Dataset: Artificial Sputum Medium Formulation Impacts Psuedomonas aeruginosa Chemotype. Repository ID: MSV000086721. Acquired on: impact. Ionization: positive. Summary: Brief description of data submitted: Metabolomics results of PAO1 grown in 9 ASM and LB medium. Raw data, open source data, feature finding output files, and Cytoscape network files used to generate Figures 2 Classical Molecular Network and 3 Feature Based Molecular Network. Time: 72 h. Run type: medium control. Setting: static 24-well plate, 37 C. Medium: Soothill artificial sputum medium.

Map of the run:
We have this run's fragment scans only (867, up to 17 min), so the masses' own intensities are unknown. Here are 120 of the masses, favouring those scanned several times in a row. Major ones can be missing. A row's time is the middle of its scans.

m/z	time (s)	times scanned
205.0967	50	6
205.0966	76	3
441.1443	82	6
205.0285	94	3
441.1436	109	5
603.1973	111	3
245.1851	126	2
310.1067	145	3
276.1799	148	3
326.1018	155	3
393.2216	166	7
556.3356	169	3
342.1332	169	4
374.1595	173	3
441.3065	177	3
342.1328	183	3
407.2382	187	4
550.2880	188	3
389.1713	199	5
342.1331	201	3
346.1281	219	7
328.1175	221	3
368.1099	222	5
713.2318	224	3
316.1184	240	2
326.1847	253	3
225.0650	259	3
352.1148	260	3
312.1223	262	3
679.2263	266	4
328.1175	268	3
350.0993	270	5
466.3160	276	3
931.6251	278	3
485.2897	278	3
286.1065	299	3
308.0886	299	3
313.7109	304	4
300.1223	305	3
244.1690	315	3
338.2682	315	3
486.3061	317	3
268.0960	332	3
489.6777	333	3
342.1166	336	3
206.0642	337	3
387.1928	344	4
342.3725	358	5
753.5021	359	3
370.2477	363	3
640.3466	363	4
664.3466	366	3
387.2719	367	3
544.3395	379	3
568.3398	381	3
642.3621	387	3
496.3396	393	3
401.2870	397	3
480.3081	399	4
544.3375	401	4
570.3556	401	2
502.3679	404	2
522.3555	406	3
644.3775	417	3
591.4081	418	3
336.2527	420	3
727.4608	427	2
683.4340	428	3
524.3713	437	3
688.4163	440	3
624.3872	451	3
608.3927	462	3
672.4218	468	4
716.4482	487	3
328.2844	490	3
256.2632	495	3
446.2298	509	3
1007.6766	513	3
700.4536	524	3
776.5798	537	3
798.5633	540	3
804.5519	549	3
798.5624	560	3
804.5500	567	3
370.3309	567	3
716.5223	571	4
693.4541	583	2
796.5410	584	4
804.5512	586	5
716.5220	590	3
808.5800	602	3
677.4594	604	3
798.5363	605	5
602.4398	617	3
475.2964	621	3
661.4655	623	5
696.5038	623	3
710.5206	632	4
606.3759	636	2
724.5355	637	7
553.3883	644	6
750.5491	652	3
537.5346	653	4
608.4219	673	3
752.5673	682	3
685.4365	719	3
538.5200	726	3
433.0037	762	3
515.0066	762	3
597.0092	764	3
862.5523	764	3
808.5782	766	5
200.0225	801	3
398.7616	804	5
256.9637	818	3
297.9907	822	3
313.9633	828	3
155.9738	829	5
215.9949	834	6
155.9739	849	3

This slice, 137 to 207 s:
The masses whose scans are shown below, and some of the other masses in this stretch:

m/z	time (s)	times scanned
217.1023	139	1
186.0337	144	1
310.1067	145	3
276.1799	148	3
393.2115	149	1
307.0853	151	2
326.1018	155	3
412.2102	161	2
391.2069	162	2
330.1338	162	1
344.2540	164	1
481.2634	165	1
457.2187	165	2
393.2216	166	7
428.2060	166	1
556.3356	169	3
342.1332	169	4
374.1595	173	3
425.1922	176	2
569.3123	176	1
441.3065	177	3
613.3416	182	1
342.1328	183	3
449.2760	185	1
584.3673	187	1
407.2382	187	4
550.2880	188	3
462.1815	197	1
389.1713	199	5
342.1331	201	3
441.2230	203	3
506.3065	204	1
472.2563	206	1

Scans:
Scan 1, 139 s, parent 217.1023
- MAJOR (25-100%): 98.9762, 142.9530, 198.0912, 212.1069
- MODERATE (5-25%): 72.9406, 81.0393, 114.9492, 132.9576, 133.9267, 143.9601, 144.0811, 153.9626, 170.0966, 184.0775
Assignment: Not annotated.

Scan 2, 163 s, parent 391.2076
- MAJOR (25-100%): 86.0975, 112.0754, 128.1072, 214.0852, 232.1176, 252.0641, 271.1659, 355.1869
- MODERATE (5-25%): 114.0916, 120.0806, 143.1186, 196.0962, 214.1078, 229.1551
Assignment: Ion C17H31N2O8+, likely [M+H]+ of C17H30N2O8; structure open. Estimated probability 0.89. Likely class: Carboxylic acids and derivatives. A better scan would help confirm this.
Assigned peaks:
  355.1869 C17H27N2O6+ (loss of 2 H2O)
  271.1659 C13H23N2O4+ (loss of C4H8O4)
  232.1176 C10H18NO5+ (loss of C7H13NO3)
  229.1551 C11H21N2O3+ (loss of C6H10O5)
  214.1078 C10H16NO4+ (loss of C7H15NO4)
  214.0852 C13H12NO2+
  196.0962 C10H14NO3+ (loss of C7H17NO5)
  143.1186 C7H15N2O+
  128.1072 C7H14NO+
  120.0806 C8H10N+
  114.0916 C6H12NO+
  112.0754 C6H10NO+

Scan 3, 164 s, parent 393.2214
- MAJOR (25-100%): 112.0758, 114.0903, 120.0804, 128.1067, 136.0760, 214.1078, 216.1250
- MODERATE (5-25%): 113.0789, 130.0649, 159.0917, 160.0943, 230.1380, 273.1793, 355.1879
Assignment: Ion formula probably C17H33N2O8+. A better scan would help confirm this. Estimated probability 0.69.
Assigned peaks:
  230.1380 C11H20NO4+ (loss of C6H13NO4)
  216.1250 C13H16N2O+•
  214.1078 C10H16NO4+ (loss of C7H17NO4)
  159.0917 C10H11N2+
  136.0760 C8H10NO+
  130.0649 C9H8N+
  128.1067 C7H14NO+
  120.0804 C8H10N+
  112.0758 C6H10NO+

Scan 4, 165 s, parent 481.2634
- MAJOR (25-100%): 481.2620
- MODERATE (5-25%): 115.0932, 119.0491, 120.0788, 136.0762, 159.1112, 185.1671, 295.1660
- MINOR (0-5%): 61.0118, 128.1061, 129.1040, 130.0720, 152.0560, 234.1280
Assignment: Low-mass fragments fit 136.0762 C8H10NO+.

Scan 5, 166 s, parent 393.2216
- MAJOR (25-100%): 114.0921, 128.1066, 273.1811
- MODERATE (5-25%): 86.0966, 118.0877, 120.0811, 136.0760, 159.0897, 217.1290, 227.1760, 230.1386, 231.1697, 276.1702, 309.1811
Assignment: Ion C17H33N2O8+, likely [M+H]+ of C17H32N2O8; structure open. A better scan would help confirm this. Estimated probability 0.77.
Assigned peaks:
  309.1811 C16H25N2O4+
  273.1811 C13H25N2O4+ (loss of C4H8O4)
  231.1697 C11H23N2O3+ (loss of C6H10O5)
  230.1386 C11H20NO4+ (loss of C6H13NO4)
  227.1760 C12H23N2O2+ (loss of C5H10O6)
  136.0760 C8H10NO+
  128.1066 C7H14NO+
  120.0811 C8H10N+
  114.0921 C6H12NO+
  86.0966 C5H12N+

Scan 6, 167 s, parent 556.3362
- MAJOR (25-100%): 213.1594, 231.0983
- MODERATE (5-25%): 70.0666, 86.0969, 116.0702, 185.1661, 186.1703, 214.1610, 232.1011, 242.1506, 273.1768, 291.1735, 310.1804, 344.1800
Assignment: Ion C26H46N5O8+, likely [M+H]+ of C26H45N5O8; structure open. Estimated probability 0.92. Likely class: Polypeptides. A better scan would help confirm this.
Assigned peaks:
  344.1800 C15H26N3O6+
  291.1735 C21H23O+
  242.1506 C11H20N3O3+
  231.0983 C9H15N2O5+
  213.1594 C11H21N2O2+
  116.0702 C5H10NO2+
  86.0969 C5H12N+

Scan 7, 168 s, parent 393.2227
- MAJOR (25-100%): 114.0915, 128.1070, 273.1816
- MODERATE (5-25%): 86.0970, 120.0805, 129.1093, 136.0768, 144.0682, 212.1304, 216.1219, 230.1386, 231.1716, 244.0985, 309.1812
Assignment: Ion formula probably C17H33N2O8+. Estimated probability 0.69.
Assigned peaks:
  309.1812 C16H25N2O4+
  273.1816 C13H25N2O4+ (loss of C4H8O4)
  231.1716 C11H23N2O3+ (loss of C6H10O5)
  230.1386 C11H20NO4+ (loss of C6H13NO4)
  216.1219 C10H18NO4+ (loss of C7H15NO4)
  128.1070 C7H14NO+
  120.0805 C8H10N+
  114.0915 C6H12NO+
  86.0970 C5H12N+

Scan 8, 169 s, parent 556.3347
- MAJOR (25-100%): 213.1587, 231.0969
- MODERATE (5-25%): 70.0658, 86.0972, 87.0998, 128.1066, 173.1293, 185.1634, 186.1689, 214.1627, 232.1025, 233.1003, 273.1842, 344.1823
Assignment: Ion C26H46N5O8+, likely [M+H]+ of C26H45N5O8; structure open. Estimated probability 0.90. Likely class: Polypeptides.
Assigned peaks:
  344.1823 C15H26N3O6+
  273.1842 C18H25O2+
  231.0969 C9H15N2O5+
  173.1293 C8H17N2O2+
  128.1066 C7H14NO+
  86.0972 C5H12N+
  70.0658 C4H8N+

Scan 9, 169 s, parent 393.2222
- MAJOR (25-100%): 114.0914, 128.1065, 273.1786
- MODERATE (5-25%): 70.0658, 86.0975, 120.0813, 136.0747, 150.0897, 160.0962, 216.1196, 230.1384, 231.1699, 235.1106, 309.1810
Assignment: Ion formula probably C17H33N2O8+. Estimated probability 0.68.
Assigned peaks:
  309.1810 C16H25N2O4+
  231.1699 C11H23N2O3+ (loss of C6H10O5)
  230.1384 C11H20NO4+ (loss of C6H13NO4)
  160.0962 C7H14NO3+
  128.1065 C7H14NO+
  120.0813 C8H10N+
  114.0914 C6H12NO+
  70.0658 C4H8N+

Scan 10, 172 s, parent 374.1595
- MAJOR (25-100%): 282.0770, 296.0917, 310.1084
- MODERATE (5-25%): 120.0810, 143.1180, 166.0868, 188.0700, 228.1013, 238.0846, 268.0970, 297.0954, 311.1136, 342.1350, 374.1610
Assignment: Ion formula C20H24NO6+; adduct and structure open. A better scan would help confirm this. Estimated probability 0.91.
Assigned peaks:
  374.1610 C20H24NO6+ (precursor)
  342.1350 C19H20NO5+ (loss of CH4O)
  310.1084 C18H16NO4+
  296.0917 C17H14NO4+
  268.0970 C16H14NO3+ (loss of C4H10O3)
  238.0846 C12H14O5+•
  228.1013 C14H14NO2+ (loss of C6H10O4)
  188.0700 C11H10NO2+ (loss of C9H14O4)
  166.0868 C9H12NO2+
  120.0810 C8H10N+
Chance of each structure for C20H23NO6 [M+H]+:
  COCOc1c(OC)ccc2[nH]c(-c3cc(OC)c(OC)c(OC)c3)cc12, p=0.12
  COCOc1c(OC)ccc2cc(-c3cc(OC)c(OC)c(OC)c3)[nH]c12, p=0.08
  COC(=O)C1=C(C)N(C)C(C)=C(C(=O)OC)C1c1ccc(C(=O)OC)cc1, p=0.06
  other, p=0.74

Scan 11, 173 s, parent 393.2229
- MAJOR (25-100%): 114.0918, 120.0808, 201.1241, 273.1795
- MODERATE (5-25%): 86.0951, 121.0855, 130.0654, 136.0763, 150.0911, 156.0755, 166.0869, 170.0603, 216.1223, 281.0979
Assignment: Ion C17H33N2O8+, likely [M+H]+ of C17H32N2O8; structure open. A better scan would help confirm this. Estimated probability 0.77.
Assigned peaks:
  281.0979 C9H17N2O8+ (loss of C8H16)
  216.1223 C10H18NO4+ (loss of C7H15NO4)
  201.1241 C9H17N2O3+ (loss of C8H16O5)
  170.0603 C11H8NO+
  166.0869 C9H12NO2+
  150.0911 C9H12NO+
  136.0763 C8H10NO+
  130.0654 C9H8N+
  120.0808 C8H10N+
  114.0918 C6H12NO+

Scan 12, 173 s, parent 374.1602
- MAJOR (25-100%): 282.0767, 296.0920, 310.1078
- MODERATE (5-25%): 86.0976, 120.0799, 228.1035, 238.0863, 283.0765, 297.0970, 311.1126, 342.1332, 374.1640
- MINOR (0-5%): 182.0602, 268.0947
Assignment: Ion formula C20H24NO6+; adduct and structure open. A better scan would help confirm this. Estimated probability 0.91.
Assigned peaks:
  374.1640 C20H24NO6+ (precursor)
  342.1332 C19H20NO5+ (loss of CH4O)
  310.1078 C18H16NO4+
  296.0920 C17H14NO4+
  238.0863 C15H12NO2+ (loss of C5H12O4)
  182.0602 C12H8NO+ (loss of C8H16O5)
  120.0799 C8H10N+
Chance of each structure for C20H23NO6 [M+H]+:
  COCOc1c(OC)ccc2[nH]c(-c3cc(OC)c(OC)c(OC)c3)cc12, p=0.12
  COCOc1c(OC)ccc2cc(-c3cc(OC)c(OC)c(OC)c3)[nH]c12, p=0.08
  COC(=O)C1=C(C)N(C)C(C)=C(C(=O)OC)C1c1ccc(C(=O)OC)cc1, p=0.06
  other, p=0.74

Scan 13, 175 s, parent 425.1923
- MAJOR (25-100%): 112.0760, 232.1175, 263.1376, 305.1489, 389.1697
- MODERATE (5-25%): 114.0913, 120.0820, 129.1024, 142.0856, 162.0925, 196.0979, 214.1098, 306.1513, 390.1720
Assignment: Ion C20H29N2O8+, likely [M+H]+ of C20H28N2O8; structure open. Estimated probability 0.72.
Assigned peaks:
  389.1697 C20H25N2O6+ (loss of 2 H2O)
  305.1489 C16H21N2O4+ (loss of C4H8O4)
  232.1175 C10H18NO5+ (loss of C10H11NO3)
  214.1098 C13H14N2O+•
  196.0979 C10H14NO3+
  142.0856 C7H12NO2+
  129.1024 C6H13N2O+
  114.0913 C6H12NO+
  112.0760 C6H10NO+
Chance of each structure for C20H28N2O8 [M+H]+:
  O=C(O)C(Cc1ccccc1)NC(=O)C1CCCN1CC1(O)OC(CO)C(O)C1O (in silico), p=0.09
  O=C(O)C(Cc1ccccc1)NC(=O)C1CCCN1CC(=O)C(O)C(O)C(O)CO (in silico), p=0.06
  other, p=0.85

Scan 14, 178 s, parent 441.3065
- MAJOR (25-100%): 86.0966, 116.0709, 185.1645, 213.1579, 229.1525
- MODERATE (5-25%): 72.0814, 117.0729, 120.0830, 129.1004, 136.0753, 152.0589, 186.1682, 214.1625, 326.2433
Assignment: Ion C22H41N4O5+, likely [M+H]+ of C22H40N4O5; structure open. A better scan would help confirm this. Estimated probability 0.93.
Assigned peaks:
  326.2433 C17H32N3O3+ (loss of C5H9NO2)
  185.1645 C10H21N2O+
  136.0753 C8H10NO+
  116.0709 C5H10NO2+
  86.0966 C5H12N+
  72.0814 C4H10N+

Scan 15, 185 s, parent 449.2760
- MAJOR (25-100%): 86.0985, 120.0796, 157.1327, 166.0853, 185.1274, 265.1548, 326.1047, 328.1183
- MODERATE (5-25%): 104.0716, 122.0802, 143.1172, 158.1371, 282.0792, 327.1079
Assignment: Ion formula probably C23H37N4O5+.

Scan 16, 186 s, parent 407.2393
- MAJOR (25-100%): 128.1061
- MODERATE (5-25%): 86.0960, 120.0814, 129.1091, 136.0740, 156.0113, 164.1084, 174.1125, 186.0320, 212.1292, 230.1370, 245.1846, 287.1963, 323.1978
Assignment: Ion C18H35N2O8+, likely [M+H]+ of C18H34N2O8; structure open. A better scan would help confirm this. Estimated probability 0.82.
Assigned peaks:
  323.1978 C17H27N2O4+
  287.1963 C14H27N2O4+ (loss of C4H8O4)
  212.1292 C11H18NO3+ (loss of C7H17NO5)
  174.1125 C8H16NO3+
  128.1061 C7H14NO+
  120.0814 C8H10N+
  86.0960 C5H12N+

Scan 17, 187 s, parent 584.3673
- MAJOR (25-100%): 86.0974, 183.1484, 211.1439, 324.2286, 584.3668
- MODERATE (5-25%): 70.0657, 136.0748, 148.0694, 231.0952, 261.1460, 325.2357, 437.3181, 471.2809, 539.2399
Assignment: Ion formula probably C28H50N5O8+. A better scan would help confirm this. Estimated probability 0.74.
Assigned peaks:
  584.3668 C28H50N5O8+ (precursor)
  471.2809 C22H39N4O7+ (loss of C6H11NO)
  325.2357 C17H31N3O3+•
  324.2286 C17H30N3O3+
  261.1460 C14H19N3O2+•
  211.1439 C11H19N2O2+
  183.1484 C10H19N2O+
  136.0748 C8H10NO+
  86.0974 C5H12N+
  70.0657 C4H8N+

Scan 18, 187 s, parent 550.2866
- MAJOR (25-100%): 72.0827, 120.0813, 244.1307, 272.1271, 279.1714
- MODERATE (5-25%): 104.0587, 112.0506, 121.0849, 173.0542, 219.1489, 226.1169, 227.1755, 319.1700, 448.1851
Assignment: Ion C26H40N5O8+, likely [M+H]+ of C26H39N5O8; structure open. A better scan would help confirm this. Estimated probability 0.93.
Assigned peaks:
  279.1714 C15H23N2O3+
  227.1755 C12H23N2O2+
  219.1489 C13H19N2O+
  120.0813 C8H10N+
  112.0506 C4H6N3O+

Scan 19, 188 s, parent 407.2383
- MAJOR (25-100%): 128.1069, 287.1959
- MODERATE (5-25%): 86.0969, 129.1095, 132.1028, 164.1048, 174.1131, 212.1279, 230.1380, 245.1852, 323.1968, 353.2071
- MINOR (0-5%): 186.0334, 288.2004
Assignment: Ion C18H35N2O8+, likely [M+H]+ of C18H34N2O8; structure open. Estimated probability 0.84.
Assigned peaks:
  353.2071 C18H29N2O5+ (loss of 3 H2O)
  323.1968 C17H27N2O4+
  287.1959 C14H27N2O4+ (loss of C4H8O4)
  245.1852 C12H25N2O3+ (loss of C6H10O5)
  230.1380 C11H20NO4+ (loss of C7H15NO4)
  212.1279 C11H18NO3+ (loss of C7H17NO5)
  174.1131 C8H16NO3+
  132.1028 C6H14NO2+
  128.1069 C7H14NO+
  86.0969 C5H12N+

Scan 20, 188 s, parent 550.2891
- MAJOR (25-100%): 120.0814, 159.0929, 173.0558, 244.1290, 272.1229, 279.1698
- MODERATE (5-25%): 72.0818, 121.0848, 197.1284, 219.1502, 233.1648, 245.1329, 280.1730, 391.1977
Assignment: Ion formula probably C26H40N5O8+. A better scan would help confirm this. Estimated probability 0.72.
Assigned peaks:
  391.1977 C19H27N4O5+ (loss of C7H13NO3)
  279.1698 C15H23N2O3+
  272.1229 C11H18N3O5+
  245.1329 C19H17+
  244.1290 C10H18N3O4+
  233.1648 C14H21N2O+
  219.1502 C13H19N2O+
  197.1284 C10H17N2O2+
  173.0558 C6H9N2O4+
  120.0814 C8H10N+

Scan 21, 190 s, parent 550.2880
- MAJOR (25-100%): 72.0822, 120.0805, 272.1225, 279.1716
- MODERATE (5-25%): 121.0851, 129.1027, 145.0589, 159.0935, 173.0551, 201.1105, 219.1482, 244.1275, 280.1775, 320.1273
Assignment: Ion formula probably C26H40N5O8+. Estimated probability 0.53.
Assigned peaks:
  320.1273 C17H20O6+•
  279.1716 C15H23N2O3+
  173.0551 C6H9N2O4+
  129.1027 C6H13N2O+
  120.0805 C8H10N+

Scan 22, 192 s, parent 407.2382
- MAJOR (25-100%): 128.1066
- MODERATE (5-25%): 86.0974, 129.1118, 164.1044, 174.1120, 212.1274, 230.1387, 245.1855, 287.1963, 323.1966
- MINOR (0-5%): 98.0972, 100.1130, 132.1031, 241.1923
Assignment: Ion C18H35N2O8+, likely [M+H]+ of C18H34N2O8; structure open. A better scan would help confirm this. Estimated probability 0.80.
Assigned peaks:
  323.1966 C17H27N2O4+
  287.1963 C14H27N2O4+ (loss of C4H8O4)
  245.1855 C12H25N2O3+ (loss of C6H10O5)
  241.1923 C13H25N2O2+ (loss of C5H10O6)
  230.1387 C11H20NO4+ (loss of C7H15NO4)
  212.1274 C11H18NO3+ (loss of C7H17NO5)
  174.1120 C8H16NO3+
  128.1066 C7H14NO+
  100.1130 C6H14N+
  86.0974 C5H12N+

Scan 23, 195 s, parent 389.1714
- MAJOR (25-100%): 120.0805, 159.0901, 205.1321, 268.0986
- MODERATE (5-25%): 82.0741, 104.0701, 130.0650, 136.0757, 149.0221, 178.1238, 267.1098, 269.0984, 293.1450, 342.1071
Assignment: Low-mass fragments fit 130.0650 C9H8N+, 120.0805 C8H10N+, 104.0701 C4H10NO2+.

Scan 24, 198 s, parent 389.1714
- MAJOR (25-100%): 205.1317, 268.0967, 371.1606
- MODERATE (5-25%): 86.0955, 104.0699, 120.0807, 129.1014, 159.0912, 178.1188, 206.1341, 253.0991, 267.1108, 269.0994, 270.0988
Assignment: [M+H]+ of C20H24N2O6; best candidate, uncertain: O=C(NC(CO)(CO)CO)c1cc2cc3c4c(c2oc1=O)CCCN4CCC3. Estimated probability 0.58.
Assigned peaks:
  371.1606 C20H23N2O5+ (loss of H2O)
  268.0967 C16H14NO3+ (loss of C4H11NO3)
  159.0912 C10H11N2+
  129.1014 C6H13N2O+
  120.0807 C8H10N+
  104.0699 C4H10NO2+
  86.0955 C5H12N+
Chance of each structure for C20H24N2O6 [M+H]+:
  O=C(NC(CO)(CO)CO)c1cc2cc3c4c(c2oc1=O)CCCN4CCC3, p=0.58
  other, p=0.42

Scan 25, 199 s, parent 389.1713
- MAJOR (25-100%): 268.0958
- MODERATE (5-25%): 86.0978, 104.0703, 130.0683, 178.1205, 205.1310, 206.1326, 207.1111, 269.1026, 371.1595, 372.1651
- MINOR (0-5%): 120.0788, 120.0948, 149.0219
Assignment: [M+H]+ of C20H24N2O6; best candidate, uncertain: O=C(NC(CO)(CO)CO)c1cc2cc3c4c(c2oc1=O)CCCN4CCC3. Estimated probability 0.58.
Assigned peaks:
  371.1595 C20H23N2O5+ (loss of H2O)
  269.1026 C13H17O6+ (loss of C7H8N2)
  268.0958 C16H14NO3+ (loss of C4H11NO3)
  104.0703 C4H10NO2+
Chance of each structure for C20H24N2O6 [M+H]+:
  O=C(NC(CO)(CO)CO)c1cc2cc3c4c(c2oc1=O)CCCN4CCC3, p=0.58
  other, p=0.42

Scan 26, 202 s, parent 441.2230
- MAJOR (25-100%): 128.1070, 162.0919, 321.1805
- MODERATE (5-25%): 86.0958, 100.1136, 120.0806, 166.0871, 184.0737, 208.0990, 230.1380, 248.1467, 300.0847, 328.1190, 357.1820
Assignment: Ion formula probably C21H33N2O8+. Estimated probability 0.68.
Assigned peaks:
  357.1820 C20H25N2O4+
  328.1190 C18H18NO5+
  321.1805 C17H25N2O4+ (loss of C4H8O4)
  300.0847 C13H16O8+•
  230.1380 C11H20NO4+
  166.0871 C9H12NO2+
  162.0919 C10H12NO+
  128.1070 C7H14NO+
  120.0806 C8H10N+
  86.0958 C5H12N+

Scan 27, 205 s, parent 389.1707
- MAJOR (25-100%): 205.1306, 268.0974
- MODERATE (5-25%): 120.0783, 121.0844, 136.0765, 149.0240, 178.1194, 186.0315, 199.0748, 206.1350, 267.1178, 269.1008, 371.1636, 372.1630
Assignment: [M+H]+ of C20H24N2O6; best candidate, uncertain: O=C(NC(CO)(CO)CO)c1cc2cc3c4c(c2oc1=O)CCCN4CCC3. Estimated probability 0.58.
Assigned peaks:
  268.0974 C16H14NO3+ (loss of C4H11NO3)
  199.0748 C13H11O2+ (loss of C7H14N2O4)
  149.0240 C8H5O3+
  136.0765 C8H10NO+
Chance of each structure for C20H24N2O6 [M+H]+:
  O=C(NC(CO)(CO)CO)c1cc2cc3c4c(c2oc1=O)CCCN4CCC3, p=0.58
  other, p=0.42

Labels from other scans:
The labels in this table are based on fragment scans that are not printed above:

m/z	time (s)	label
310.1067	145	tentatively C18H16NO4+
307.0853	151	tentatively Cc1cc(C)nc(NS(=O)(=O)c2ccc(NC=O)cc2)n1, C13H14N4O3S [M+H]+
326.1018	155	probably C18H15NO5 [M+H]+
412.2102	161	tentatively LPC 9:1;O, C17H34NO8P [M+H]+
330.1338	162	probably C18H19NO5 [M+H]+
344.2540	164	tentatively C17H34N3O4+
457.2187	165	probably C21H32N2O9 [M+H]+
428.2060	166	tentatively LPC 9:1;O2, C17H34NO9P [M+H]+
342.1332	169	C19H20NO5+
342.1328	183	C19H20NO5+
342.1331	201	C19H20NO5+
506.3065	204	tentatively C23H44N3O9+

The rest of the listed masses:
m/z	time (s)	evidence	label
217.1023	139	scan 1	unlabelled
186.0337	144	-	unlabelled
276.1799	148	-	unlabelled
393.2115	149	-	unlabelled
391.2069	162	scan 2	probably C17H30N2O8 [M+H]+
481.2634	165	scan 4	unlabelled
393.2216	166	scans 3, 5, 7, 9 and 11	probably C17H32N2O8 [M+H]+
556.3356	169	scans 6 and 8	probably C26H45N5O8 [M+H]+
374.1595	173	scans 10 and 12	probably C20H24NO6+
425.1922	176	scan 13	probably C20H28N2O8 [M+H]+
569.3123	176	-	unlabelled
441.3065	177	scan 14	probably C22H40N4O5 [M+H]+
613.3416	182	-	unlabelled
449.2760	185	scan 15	tentatively C23H37N4O5+
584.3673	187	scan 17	tentatively C28H50N5O8+
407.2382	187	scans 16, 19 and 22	probably C18H34N2O8 [M+H]+
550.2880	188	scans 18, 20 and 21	probably C26H39N5O8 [M+H]+
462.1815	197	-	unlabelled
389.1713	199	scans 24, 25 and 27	tentatively O=C(NC(CO)(CO)CO)c1cc2cc3c4c(c2oc1=O)CCCN4CCC3, C20H24N2O6 [M+H]+
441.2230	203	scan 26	tentatively C21H33N2O8+
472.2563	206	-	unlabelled